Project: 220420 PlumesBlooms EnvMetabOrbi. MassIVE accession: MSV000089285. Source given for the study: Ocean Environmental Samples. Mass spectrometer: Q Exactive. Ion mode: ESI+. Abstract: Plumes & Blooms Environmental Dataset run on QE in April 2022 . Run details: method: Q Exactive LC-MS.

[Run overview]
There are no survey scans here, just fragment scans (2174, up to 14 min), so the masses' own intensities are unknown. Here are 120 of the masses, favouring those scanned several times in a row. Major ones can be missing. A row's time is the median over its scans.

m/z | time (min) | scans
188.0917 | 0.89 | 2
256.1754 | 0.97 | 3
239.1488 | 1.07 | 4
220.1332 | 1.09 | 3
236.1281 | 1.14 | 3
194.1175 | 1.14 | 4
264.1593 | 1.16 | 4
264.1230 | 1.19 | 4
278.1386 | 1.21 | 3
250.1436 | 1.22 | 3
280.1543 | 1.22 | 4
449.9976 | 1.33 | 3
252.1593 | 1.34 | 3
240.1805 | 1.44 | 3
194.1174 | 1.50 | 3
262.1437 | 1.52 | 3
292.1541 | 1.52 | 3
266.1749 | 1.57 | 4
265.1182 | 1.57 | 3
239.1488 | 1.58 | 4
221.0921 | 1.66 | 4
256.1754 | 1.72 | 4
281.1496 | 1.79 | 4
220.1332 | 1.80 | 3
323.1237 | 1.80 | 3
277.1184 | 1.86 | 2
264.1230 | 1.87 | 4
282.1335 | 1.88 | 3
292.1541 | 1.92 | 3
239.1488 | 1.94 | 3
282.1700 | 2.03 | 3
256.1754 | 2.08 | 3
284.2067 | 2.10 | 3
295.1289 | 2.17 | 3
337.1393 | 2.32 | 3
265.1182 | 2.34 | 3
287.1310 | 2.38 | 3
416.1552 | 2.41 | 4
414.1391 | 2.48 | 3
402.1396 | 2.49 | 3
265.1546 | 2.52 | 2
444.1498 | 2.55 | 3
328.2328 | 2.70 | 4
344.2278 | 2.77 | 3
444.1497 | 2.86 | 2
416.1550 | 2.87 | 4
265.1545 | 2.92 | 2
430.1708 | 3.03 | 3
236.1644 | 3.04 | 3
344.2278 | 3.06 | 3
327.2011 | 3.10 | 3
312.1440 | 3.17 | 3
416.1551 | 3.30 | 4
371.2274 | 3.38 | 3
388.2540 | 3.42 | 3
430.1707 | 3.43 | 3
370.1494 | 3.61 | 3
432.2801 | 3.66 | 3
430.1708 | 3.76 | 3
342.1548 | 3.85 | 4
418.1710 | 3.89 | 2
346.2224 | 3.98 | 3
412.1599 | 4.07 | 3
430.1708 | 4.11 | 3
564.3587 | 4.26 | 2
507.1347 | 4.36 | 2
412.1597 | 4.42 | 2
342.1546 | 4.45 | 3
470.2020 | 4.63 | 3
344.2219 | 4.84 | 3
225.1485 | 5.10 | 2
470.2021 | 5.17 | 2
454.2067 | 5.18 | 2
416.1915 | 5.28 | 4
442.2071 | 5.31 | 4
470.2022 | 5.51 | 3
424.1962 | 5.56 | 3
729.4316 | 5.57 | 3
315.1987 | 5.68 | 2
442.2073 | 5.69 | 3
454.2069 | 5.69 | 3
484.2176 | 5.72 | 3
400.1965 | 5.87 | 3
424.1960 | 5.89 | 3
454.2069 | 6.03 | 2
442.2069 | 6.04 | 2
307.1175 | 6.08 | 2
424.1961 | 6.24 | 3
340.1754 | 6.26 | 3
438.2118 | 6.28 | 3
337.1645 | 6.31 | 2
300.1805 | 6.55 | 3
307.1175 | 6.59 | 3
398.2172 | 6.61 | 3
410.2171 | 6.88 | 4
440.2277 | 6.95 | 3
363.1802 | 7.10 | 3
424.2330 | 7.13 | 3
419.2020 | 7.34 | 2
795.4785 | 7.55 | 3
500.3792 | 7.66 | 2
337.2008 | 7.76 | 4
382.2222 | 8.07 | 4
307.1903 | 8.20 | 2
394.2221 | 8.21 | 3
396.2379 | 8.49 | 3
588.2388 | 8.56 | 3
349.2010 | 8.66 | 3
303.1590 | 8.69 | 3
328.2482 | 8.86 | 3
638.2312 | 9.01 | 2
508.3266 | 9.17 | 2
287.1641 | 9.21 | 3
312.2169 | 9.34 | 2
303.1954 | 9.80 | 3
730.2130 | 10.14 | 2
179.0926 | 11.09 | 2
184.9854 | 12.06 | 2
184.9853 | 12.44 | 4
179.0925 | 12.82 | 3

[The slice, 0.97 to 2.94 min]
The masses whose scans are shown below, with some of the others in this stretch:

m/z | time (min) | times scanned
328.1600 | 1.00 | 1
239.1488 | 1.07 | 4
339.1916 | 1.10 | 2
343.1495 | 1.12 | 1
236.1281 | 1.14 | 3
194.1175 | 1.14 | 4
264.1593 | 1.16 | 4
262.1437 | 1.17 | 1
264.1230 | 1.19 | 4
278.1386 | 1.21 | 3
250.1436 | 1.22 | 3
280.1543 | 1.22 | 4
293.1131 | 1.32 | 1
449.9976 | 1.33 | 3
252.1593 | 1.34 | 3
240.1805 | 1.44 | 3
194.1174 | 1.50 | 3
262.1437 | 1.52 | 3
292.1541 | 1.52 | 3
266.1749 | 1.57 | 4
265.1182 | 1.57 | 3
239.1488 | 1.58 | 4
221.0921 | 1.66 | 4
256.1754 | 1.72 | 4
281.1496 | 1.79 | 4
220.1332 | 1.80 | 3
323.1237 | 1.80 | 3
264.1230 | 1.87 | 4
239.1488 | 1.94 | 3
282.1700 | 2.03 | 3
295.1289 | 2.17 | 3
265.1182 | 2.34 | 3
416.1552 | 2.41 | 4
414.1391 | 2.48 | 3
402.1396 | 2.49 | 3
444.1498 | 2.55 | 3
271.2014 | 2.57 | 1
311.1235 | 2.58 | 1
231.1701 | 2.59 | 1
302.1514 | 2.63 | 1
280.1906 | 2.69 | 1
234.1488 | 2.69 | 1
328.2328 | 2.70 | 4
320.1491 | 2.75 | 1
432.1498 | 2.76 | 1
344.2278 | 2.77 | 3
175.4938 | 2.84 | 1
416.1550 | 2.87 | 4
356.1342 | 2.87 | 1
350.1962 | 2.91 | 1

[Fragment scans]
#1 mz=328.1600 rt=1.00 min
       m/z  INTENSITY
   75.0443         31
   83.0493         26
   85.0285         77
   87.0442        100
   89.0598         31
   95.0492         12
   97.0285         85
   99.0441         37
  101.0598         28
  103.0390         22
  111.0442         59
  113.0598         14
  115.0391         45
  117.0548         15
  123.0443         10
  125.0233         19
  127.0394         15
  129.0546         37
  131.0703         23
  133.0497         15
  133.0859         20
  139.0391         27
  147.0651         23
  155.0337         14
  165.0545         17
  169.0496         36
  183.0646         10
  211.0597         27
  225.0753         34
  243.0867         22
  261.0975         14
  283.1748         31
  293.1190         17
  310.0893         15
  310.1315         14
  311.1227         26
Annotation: C12H26NO9+; most likely C12H22O9 as [M+NH4]+. No structure assigned. (p = 0.97).
Fragment ions: 75.0443 = C3H7O2+; 83.0493 = C5H7O+; 85.0285 = C4H5O2+; 87.0442 = C4H7O2+; 89.0598 = C4H9O2+; 95.0492 = C6H7O+; 97.0285 = C5H5O2+; 99.0441 = C5H7O2+; 101.0598 = C5H9O2+; 103.0390 = C4H7O3+; 111.0442 = C6H7O2+; 113.0598 = C6H9O2+; 115.0391 = C5H7O3+; 117.0548 = C5H9O3+; 123.0443 = C7H7O2+; 125.0233 = C6H5O3+; 127.0394 = C6H7O3+; 129.0546 = C6H9O3+; 131.0703 = C6H11O3+ (C6H15NO6 lost); 133.0497 = C5H9O4+ (C7H17NO5 lost); 139.0391 = C7H7O3+; 147.0651 = C6H11O4+ (C6H15NO5 lost); 155.0337 = C7H7O4+; 165.0545 = C9H9O3+; 169.0496 = C8H9O4+; 183.0646 = C9H11O4+; 211.0597 = C10H11O5+; 225.0753 = C11H13O5+; 243.0867 = C11H15O6+; 261.0975 = C11H17O7+

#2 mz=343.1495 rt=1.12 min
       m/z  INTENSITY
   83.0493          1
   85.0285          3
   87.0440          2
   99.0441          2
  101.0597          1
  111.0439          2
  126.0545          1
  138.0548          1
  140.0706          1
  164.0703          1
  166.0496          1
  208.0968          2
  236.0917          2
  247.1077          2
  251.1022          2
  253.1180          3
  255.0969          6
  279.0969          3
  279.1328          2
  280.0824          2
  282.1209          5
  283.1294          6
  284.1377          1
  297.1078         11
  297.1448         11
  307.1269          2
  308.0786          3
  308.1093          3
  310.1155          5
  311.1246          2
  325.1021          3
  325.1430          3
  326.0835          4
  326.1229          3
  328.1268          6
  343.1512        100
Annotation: C15H23N2O7+; most likely C15H22N2O7 as [M+H]+. No structure assigned. (p = 0.97).
Fragment ions: 83.0493 = C5H7O+; 85.0285 = C4H5O2+; 87.0440 = C4H7O2+; 99.0441 = C5H7O2+; 101.0597 = C5H9O2+; 111.0439 = C6H7O2+; 126.0545 = C6H8NO2+; 138.0548 = C7H8NO2+; 140.0706 = C7H10NO2+; 164.0703 = C9H10NO2+ (C6H13NO5 lost); 166.0496 = C8H8NO3+ (C7H15NO4 lost); 208.0968 = C11H14NO3+ (C4H9NO4 lost); 236.0917 = C12H14NO4+ (C3H9NO3 lost); 247.1077 = C13H15N2O3+; 251.1022 = C12H15N2O4+ (C3H8O3 lost); 253.1180 = C12H17N2O4+ (C3H6O3 lost); 255.0969 = C11H15N2O5+ (C4H8O2 lost); 279.0969 = C13H15N2O5+; 280.0824 = C13H14NO6+; 282.1209 = C13H18N2O5+•; 283.1294 = C13H19N2O5+ (C2H4O2 lost); 284.1377 = C13H20N2O5+•; 297.1078 = C13H17N2O6+ (C2H6O lost); 297.1448 = C14H21N2O5+ (CH2O2 lost); 310.1155 = C14H18N2O6+•; 311.1246 = C14H19N2O6+ (CH4O lost); 326.1229 = C15H20NO7+ (NH3 lost); 328.1268 = C14H20N2O7+•; 343.1512 = precursor

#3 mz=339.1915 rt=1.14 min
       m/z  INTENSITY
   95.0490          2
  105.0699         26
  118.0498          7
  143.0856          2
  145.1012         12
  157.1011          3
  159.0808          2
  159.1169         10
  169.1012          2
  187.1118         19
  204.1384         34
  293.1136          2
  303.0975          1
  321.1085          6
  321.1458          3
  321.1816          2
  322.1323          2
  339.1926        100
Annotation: Ion C17H27N2O5+; neutral C17H26N2O5, RDBE 6; structure open.
Fragment ions: 95.0490 = C6H7O+; 105.0699 = C8H9+; 118.0498 = C4H8NO3+; 143.0856 = C11H11+ (C6H16N2O5 lost); 157.1011 = C12H13+ (C5H14N2O5 lost); 159.0808 = C11H11O+ (C6H16N2O4 lost); 159.1169 = C12H15+ (C5H12N2O5 lost); 169.1012 = C13H13+; 187.1118 = C13H15O+ (C4H12N2O4 lost); 204.1384 = C13H18NO+ (C4H9NO4 lost); 321.1816 = C17H25N2O4+ (H2O lost); 339.1926 = precursor

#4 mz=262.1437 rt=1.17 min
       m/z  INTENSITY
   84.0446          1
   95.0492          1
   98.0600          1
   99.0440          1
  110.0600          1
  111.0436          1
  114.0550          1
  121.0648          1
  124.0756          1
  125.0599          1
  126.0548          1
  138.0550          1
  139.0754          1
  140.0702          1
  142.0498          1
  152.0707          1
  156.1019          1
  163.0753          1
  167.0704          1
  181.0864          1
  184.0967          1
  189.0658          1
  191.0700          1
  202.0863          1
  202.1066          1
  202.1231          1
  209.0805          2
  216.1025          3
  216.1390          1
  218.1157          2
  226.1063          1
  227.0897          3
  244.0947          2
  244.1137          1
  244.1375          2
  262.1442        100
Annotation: The ion is C15H20NO3+. (p = 0.91).
Fragment ions: 84.0446 = C4H6NO+ (C11H14O2 lost); 95.0492 = C6H7O+ (C9H13NO2 lost); 98.0600 = C5H8NO+ (C10H12O2 lost); 99.0440 = C5H7O2+ (C10H13NO lost); 110.0600 = C6H8NO+ (C9H12O2 lost); 111.0436 = C6H7O2+ (C9H13NO lost); 114.0550 = C5H8NO2+ (C10H12O lost); 121.0648 = C8H9O+ (C7H11NO2 lost); 124.0756 = C7H10NO+ (C8H10O2 lost); 125.0599 = C7H9O2+ (C8H11NO lost); 126.0548 = C6H8NO2+ (C9H12O lost); 138.0550 = C7H8NO2+ (C8H12O lost); 139.0754 = C8H11O2+ (C7H9NO lost); 140.0702 = C7H10NO2+ (C8H10O lost); 142.0498 = C6H8NO3+ (C9H12 lost); 152.0707 = C8H10NO2+ (C7H10O lost); 156.1019 = C8H14NO2+ (C7H6O lost); 163.0753 = C10H11O2+ (C5H9NO lost); 167.0704 = C9H11O3+ (C6H9N lost); 181.0864 = C10H13O3+ (C5H7N lost); 184.0967 = C9H14NO3+ (C6H6 lost); 191.0700 = C11H11O3+ (C4H9N lost); 202.0863 = C12H12NO2+ (C3H8O lost); 202.1231 = C13H16NO+ (C2H4O2 lost); 216.1025 = C13H14NO2+ (C2H6O lost); 216.1390 = C14H18NO+ (CH2O2 lost); 262.1442 = precursor

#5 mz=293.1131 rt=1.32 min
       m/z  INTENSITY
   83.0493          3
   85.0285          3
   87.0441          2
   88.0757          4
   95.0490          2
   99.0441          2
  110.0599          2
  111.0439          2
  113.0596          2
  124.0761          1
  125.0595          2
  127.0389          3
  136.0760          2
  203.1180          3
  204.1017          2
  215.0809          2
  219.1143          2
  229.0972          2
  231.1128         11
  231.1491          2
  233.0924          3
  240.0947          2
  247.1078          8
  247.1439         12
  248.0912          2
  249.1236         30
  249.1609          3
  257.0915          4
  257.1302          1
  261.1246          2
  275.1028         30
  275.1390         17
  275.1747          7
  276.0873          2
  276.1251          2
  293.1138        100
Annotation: The ion is C14H17N2O5+. (p = 1.00).
Fragment ions: 83.0493 = C5H7O+; 85.0285 = C4H5O2+; 87.0441 = C4H7O2+; 88.0757 = C4H10NO+; 95.0490 = C6H7O+ (C8H10N2O4 lost); 99.0441 = C5H7O2+ (C9H10N2O3 lost); 110.0599 = C6H8NO+ (C8H9NO4 lost); 111.0439 = C6H7O2+ (C8H10N2O3 lost); 113.0596 = C6H9O2+ (C8H8N2O3 lost); 124.0761 = C7H10NO+ (C7H7NO4 lost); 125.0595 = C7H9O2+ (C7H8N2O3 lost); 127.0389 = C6H7O3+ (C8H10N2O2 lost); 136.0760 = C8H10NO+ (C6H7NO4 lost); 203.1180 = C12H15N2O+ (C2H2O4 lost); 204.1017 = C12H14NO2+ (C2H3NO3 lost); 215.0809 = C12H11N2O2+ (C2H6O3 lost); 229.0972 = C13H13N2O2+ (CH2O2 + H2O lost); 231.1128 = C13H15N2O2+ (CH2O3 lost); 233.0924 = C12H13N2O3+ (C2H4O2 lost); 247.1078 = C13H15N2O3+ (CH2O2 lost); 248.0912 = C13H14NO4+ (CH3NO lost); 249.1236 = C13H17N2O3+ (CO2 lost); 257.0915 = C14H13N2O3+ (2 H2O lost); 275.1028 = C14H15N2O4+ (H2O lost); 276.0873 = C14H14NO5+ (NH3 lost); 293.1138 = precursor

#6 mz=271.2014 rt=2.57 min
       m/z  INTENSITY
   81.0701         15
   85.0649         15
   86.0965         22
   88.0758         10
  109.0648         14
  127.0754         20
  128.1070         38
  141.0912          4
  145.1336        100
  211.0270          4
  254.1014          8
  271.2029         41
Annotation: Best ion formula, uncertain: C14H27N2O3+. (p = 0.72).
Fragment ions: 81.0701 = C6H9+ (C8H18N2O3 lost); 85.0649 = C5H9O+ (C9H18N2O2 lost); 86.0965 = C5H12N+ (C9H15NO3 lost); 88.0758 = C4H10NO+ (C10H17NO2 lost); 109.0648 = C7H9O+ (C7H18N2O2 lost); 127.0754 = C7H11O2+ (C7H16N2O lost); 128.1070 = C7H14NO+ (C7H13NO2 lost); 141.0912 = C8H13O2+ (C6H14N2O lost); 145.1336 = C7H17N2O+ (C7H10O2 lost); 271.2029 = precursor

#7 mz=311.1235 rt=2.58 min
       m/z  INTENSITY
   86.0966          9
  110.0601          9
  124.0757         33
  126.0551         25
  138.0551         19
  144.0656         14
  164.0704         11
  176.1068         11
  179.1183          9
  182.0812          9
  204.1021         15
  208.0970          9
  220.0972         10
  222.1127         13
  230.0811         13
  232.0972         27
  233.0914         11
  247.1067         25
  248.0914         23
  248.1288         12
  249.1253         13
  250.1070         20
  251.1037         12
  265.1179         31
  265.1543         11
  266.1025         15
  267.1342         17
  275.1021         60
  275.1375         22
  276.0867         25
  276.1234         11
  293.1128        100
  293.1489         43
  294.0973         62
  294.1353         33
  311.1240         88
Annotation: The ion is C14H19N2O6+. This scan alone may not settle the call. (p = 0.92).
Fragment ions: 86.0966 = C5H12N+; 110.0601 = C6H8NO+; 124.0757 = C7H10NO+ (C7H9NO5 lost); 126.0551 = C6H8NO2+ (C8H11NO4 lost); 138.0551 = C7H8NO2+ (C7H11NO4 lost); 144.0656 = C6H10NO3+ (C8H9NO3 lost); 164.0704 = C9H10NO2+ (C5H9NO4 lost); 176.1068 = C11H14NO+ (C3H5NO5 lost); 179.1183 = C10H15N2O+ (C4H4O5 lost); 182.0812 = C9H12NO3+ (C5H7NO3 lost); 204.1021 = C12H14NO2+ (C2H5NO4 lost); 208.0970 = C11H14NO3+ (C3H5NO3 lost); 220.0972 = C12H14NO3+ (C2H5NO3 lost); 222.1127 = C12H16NO3+ (C2H3NO3 lost); 230.0811 = C13H12NO3+; 232.0972 = C13H14NO3+ (CH5NO3 lost); 233.0914 = C12H13N2O3+ (C2H6O3 lost); 248.0914 = C13H14NO4+ (CH5NO2 lost); 250.1070 = C13H16NO4+ (CH3NO2 lost); 265.1179 = C13H17N2O4+ (CH2O2 lost); 266.1025 = C13H16NO5+ (CH3NO lost); 267.1342 = C13H19N2O4+ (CO2 lost); 275.1021 = C14H15N2O4+ (2 H2O lost); 276.0867 = C14H14NO5+ (H2O + NH3 lost); 293.1128 = C14H17N2O5+ (H2O lost); 294.0973 = C14H16NO6+ (NH3 lost); 311.1240 = precursor

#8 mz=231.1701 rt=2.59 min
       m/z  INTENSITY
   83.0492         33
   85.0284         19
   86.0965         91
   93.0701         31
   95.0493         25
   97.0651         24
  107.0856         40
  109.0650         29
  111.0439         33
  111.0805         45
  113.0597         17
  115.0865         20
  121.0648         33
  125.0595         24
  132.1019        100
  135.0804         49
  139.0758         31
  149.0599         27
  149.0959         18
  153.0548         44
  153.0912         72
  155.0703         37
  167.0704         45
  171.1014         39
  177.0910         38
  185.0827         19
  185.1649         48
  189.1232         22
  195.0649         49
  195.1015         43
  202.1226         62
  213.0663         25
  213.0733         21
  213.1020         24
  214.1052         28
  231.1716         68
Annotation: C11H23N2O3+; most likely C11H22N2O3 as [M+H]+. No structure assigned. (p = 0.93).
Fragment ions: 83.0492 = C5H7O+ (C6H16N2O2 lost); 85.0284 = C4H5O2+ (C7H18N2O lost); 86.0965 = C5H12N+ (C6H11NO3 lost); 93.0701 = C7H9+; 95.0493 = C6H7O+; 97.0651 = C6H9O+ (C5H14N2O2 lost); 107.0856 = C8H11+; 109.0650 = C7H9O+; 111.0439 = C6H7O2+; 111.0805 = C7H11O+ (C4H12N2O2 lost); 113.0597 = C6H9O2+ (C5H14N2O lost); 115.0865 = C5H11N2O+ (C6H12O2 lost); 121.0648 = C8H9O+; 125.0595 = C7H9O2+; 132.1019 = C6H14NO2+ (C5H9NO lost); 135.0804 = C9H11O+; 139.0758 = C8H11O2+; 149.0959 = C10H13O+; 153.0912 = C9H13O2+; 171.1014 = C9H15O3+ (C2H8N2 lost); 185.1649 = C10H21N2O+ (CH2O2 lost); 189.1232 = C8H17N2O3+ (C3H6 lost); 231.1716 = precursor

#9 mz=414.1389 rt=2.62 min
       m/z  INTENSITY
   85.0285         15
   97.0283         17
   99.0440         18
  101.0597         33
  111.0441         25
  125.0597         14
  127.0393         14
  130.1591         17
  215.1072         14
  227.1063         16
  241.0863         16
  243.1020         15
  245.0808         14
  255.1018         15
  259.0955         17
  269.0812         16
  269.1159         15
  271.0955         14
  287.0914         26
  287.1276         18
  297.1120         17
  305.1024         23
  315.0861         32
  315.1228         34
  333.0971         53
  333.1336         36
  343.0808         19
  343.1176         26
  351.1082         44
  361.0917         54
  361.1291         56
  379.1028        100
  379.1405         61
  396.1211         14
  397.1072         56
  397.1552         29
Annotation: C18H24NO10+; most likely C18H20O10 as [M+NH4]+. No structure assigned. (p = 0.90).
Fragment ions: 85.0285 = C4H5O2+; 97.0283 = C5H5O2+; 99.0440 = C5H7O2+; 101.0597 = C5H9O2+; 111.0441 = C6H7O2+; 125.0597 = C7H9O2+; 127.0393 = C6H7O3+; 215.1072 = C14H15O2+ (C4H9NO8 lost); 227.1063 = C15H15O2+ (C3H9NO8 lost); 241.0863 = C15H13O3+; 243.1020 = C15H15O3+ (C3H9NO7 lost); 245.0808 = C14H13O4+ (C4H11NO6 lost); 255.1018 = C16H15O3+; 269.0812 = C16H13O4+; 287.0914 = C16H15O5+; 287.1276 = C17H19O4+ (CH5NO6 lost); 305.1024 = C16H17O6+ (C2H7NO4 lost); 315.0861 = C17H15O6+; 333.0971 = C17H17O7+; 343.0808 = C18H15O7+; 351.1082 = C17H19O8+ (CH5NO2 lost); 361.0917 = C18H17O8+ (2 H2O + NH3 lost); 379.1028 = C18H19O9+ (H2O + NH3 lost)

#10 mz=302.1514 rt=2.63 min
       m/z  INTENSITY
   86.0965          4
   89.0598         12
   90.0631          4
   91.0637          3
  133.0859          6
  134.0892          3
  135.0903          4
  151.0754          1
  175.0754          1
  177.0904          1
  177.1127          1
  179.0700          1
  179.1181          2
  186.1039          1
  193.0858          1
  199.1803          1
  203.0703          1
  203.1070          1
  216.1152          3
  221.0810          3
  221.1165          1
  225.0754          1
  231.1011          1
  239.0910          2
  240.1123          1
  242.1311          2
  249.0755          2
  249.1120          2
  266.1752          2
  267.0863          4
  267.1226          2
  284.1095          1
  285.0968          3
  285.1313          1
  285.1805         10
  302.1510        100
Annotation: Neutral losses: HCl to 266.1752, C2H4O2 to 242.1311. Small ions: 151.0754 C9H11O2+, 89.0598 C4H9O2+, 86.0965 C5H12N+. Possible markers: 89.0598 (polyethylene glycol unit), 86.0965 (leucine or isoleucine immonium).

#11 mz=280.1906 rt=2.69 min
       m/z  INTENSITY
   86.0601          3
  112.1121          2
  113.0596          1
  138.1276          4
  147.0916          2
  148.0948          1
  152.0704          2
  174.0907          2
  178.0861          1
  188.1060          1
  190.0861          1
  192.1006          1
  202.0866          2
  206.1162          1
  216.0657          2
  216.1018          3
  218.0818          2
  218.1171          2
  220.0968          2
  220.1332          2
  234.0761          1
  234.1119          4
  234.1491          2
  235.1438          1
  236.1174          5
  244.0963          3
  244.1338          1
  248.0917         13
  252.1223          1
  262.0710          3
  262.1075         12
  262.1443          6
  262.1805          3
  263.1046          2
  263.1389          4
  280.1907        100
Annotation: Best ion formula, uncertain: C16H26NO3+. This spectrum alone may not be enough to confirm it.

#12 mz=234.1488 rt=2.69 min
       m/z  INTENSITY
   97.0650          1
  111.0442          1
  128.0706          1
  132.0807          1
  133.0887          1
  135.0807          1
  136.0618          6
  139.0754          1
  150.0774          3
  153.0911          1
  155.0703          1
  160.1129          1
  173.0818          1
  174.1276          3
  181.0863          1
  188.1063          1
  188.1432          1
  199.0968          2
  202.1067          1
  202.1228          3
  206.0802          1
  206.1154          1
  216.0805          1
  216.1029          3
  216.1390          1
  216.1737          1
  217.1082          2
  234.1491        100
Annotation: The ion is C14H20NO2+.

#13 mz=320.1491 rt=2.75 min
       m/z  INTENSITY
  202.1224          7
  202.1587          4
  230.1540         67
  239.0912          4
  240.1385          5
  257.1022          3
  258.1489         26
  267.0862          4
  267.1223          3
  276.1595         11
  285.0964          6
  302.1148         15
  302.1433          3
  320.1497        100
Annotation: C17H22NO5+; most likely C17H21NO5 as [M+H]+. No structure assigned. (p = 0.87).
Fragment ions: 202.1224 = C13H16NO+ (C4H6O4 lost); 202.1587 = C14H20N+ (C3H2O5 lost); 230.1540 = C15H20NO+ (C2H2O4 lost); 239.0912 = C12H15O5+ (C5H7N lost); 240.1385 = C16H18NO+ (CH4O4 lost); 258.1489 = C16H20NO2+ (CH2O3 lost); 267.1223 = C14H19O5+ (C3H3N lost); 276.1595 = C16H22NO3+ (CO2 lost); 302.1148 = C17H18O5+•; 320.1497 = precursor

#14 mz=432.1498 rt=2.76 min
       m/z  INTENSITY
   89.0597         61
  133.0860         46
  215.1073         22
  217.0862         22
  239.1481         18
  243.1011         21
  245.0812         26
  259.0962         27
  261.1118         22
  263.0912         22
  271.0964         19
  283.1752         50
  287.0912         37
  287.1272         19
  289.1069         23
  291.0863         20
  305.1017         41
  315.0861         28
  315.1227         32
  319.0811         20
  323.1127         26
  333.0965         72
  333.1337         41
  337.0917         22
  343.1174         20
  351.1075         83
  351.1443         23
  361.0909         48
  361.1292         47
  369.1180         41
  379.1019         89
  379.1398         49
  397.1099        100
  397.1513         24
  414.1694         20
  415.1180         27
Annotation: C18H26NO11+; most likely C18H22O11 as [M+NH4]+. No structure assigned. (p = 0.90).
Fragment ions: 89.0597 = C4H9O2+; 215.1073 = C14H15O2+; 217.0862 = C13H13O3+; 243.1011 = C15H15O3+; 259.0962 = C15H15O4+; 261.1118 = C15H17O4+ (C3H9NO7 lost); 263.0912 = C14H15O5+ (C4H11NO6 lost); 271.0964 = C16H15O4+; 287.0912 = C16H15O5+; 287.1272 = C17H19O4+; 289.1069 = C16H17O5+; 291.0863 = C15H15O6+; 305.1017 = C16H17O6+; 315.0861 = C17H15O6+; 319.0811 = C16H15O7+; 323.1127 = C16H19O7+ (C2H7NO4 lost); 333.0965 = C17H17O7+; 337.0917 = C16H17O8+; 351.1075 = C17H19O8+; 361.0909 = C18H17O8+; 369.1180 = C17H21O9+ (CH5NO2 lost); 379.1019 = C18H19O9+ (2 H2O + NH3 lost)

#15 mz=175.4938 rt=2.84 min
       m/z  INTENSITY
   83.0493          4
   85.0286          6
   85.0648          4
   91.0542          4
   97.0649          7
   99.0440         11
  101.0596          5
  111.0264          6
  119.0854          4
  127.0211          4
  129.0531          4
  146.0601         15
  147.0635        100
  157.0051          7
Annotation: Reads as siloxane background ion. (p = 0.95)

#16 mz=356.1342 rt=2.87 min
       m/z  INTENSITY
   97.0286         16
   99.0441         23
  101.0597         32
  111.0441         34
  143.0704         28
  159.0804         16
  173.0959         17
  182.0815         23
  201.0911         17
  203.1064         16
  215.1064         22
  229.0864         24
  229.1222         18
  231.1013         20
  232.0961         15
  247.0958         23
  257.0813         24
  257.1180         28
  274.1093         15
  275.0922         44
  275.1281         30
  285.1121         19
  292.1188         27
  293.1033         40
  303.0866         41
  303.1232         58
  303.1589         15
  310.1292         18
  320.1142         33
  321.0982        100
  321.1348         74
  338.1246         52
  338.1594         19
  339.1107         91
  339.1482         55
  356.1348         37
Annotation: Best ion formula, uncertain: C16H22NO8+.

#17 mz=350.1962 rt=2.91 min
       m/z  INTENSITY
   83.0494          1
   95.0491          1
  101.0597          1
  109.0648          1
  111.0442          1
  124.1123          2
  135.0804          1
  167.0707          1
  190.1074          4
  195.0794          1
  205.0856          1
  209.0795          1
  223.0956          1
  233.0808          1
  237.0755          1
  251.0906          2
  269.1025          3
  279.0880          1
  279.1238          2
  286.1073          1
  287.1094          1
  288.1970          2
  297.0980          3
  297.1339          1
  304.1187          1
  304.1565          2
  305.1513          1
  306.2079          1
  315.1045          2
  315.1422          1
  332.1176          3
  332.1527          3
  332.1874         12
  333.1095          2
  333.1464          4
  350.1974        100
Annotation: Best ion formula, uncertain: C19H28NO5+.

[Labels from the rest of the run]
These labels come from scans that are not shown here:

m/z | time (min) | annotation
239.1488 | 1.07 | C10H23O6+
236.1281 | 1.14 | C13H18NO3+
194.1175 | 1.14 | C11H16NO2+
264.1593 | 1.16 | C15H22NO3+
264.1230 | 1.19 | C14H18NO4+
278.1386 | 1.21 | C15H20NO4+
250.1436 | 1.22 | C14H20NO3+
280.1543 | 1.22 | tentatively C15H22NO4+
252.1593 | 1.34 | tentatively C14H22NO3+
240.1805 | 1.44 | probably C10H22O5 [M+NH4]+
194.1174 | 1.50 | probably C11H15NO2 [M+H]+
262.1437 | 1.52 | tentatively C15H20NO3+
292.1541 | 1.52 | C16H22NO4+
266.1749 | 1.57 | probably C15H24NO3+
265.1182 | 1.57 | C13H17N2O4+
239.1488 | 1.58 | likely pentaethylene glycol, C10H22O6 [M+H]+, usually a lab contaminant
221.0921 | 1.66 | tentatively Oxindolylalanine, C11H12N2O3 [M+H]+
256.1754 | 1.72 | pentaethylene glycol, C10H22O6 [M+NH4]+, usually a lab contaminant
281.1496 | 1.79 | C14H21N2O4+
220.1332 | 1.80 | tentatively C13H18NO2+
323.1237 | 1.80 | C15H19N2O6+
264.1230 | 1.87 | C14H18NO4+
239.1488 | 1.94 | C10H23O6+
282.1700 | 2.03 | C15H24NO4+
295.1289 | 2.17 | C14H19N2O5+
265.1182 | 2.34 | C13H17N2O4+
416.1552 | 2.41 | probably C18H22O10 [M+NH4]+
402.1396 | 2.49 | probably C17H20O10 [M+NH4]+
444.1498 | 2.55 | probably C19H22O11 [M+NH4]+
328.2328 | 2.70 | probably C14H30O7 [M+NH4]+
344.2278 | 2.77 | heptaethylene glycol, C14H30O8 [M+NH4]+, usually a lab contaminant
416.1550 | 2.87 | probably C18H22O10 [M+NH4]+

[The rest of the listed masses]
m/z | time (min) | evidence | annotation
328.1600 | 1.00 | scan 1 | probably C12H22O9 [M+NH4]+
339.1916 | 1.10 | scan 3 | C17H27N2O5+
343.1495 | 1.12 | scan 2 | probably C15H22N2O7 [M+H]+
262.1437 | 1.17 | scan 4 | C15H20NO3+
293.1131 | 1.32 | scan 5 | C14H17N2O5+
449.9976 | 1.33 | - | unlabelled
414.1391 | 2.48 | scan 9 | probably C18H20O10 [M+NH4]+
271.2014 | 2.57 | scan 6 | tentatively C14H27N2O3+
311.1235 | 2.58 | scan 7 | probably C14H19N2O6+
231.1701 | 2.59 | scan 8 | probably C11H22N2O3 [M+H]+
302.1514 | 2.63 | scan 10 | unlabelled
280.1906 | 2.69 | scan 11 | tentatively C16H26NO3+
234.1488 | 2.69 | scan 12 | probably C14H20NO2+
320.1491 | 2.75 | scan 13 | probably C17H21NO5 [M+H]+
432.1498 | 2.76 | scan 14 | probably C18H22O11 [M+NH4]+
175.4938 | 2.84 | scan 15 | probably a siloxane background ion
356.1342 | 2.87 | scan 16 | tentatively C16H22NO8+
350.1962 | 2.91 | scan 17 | tentatively C19H28NO5+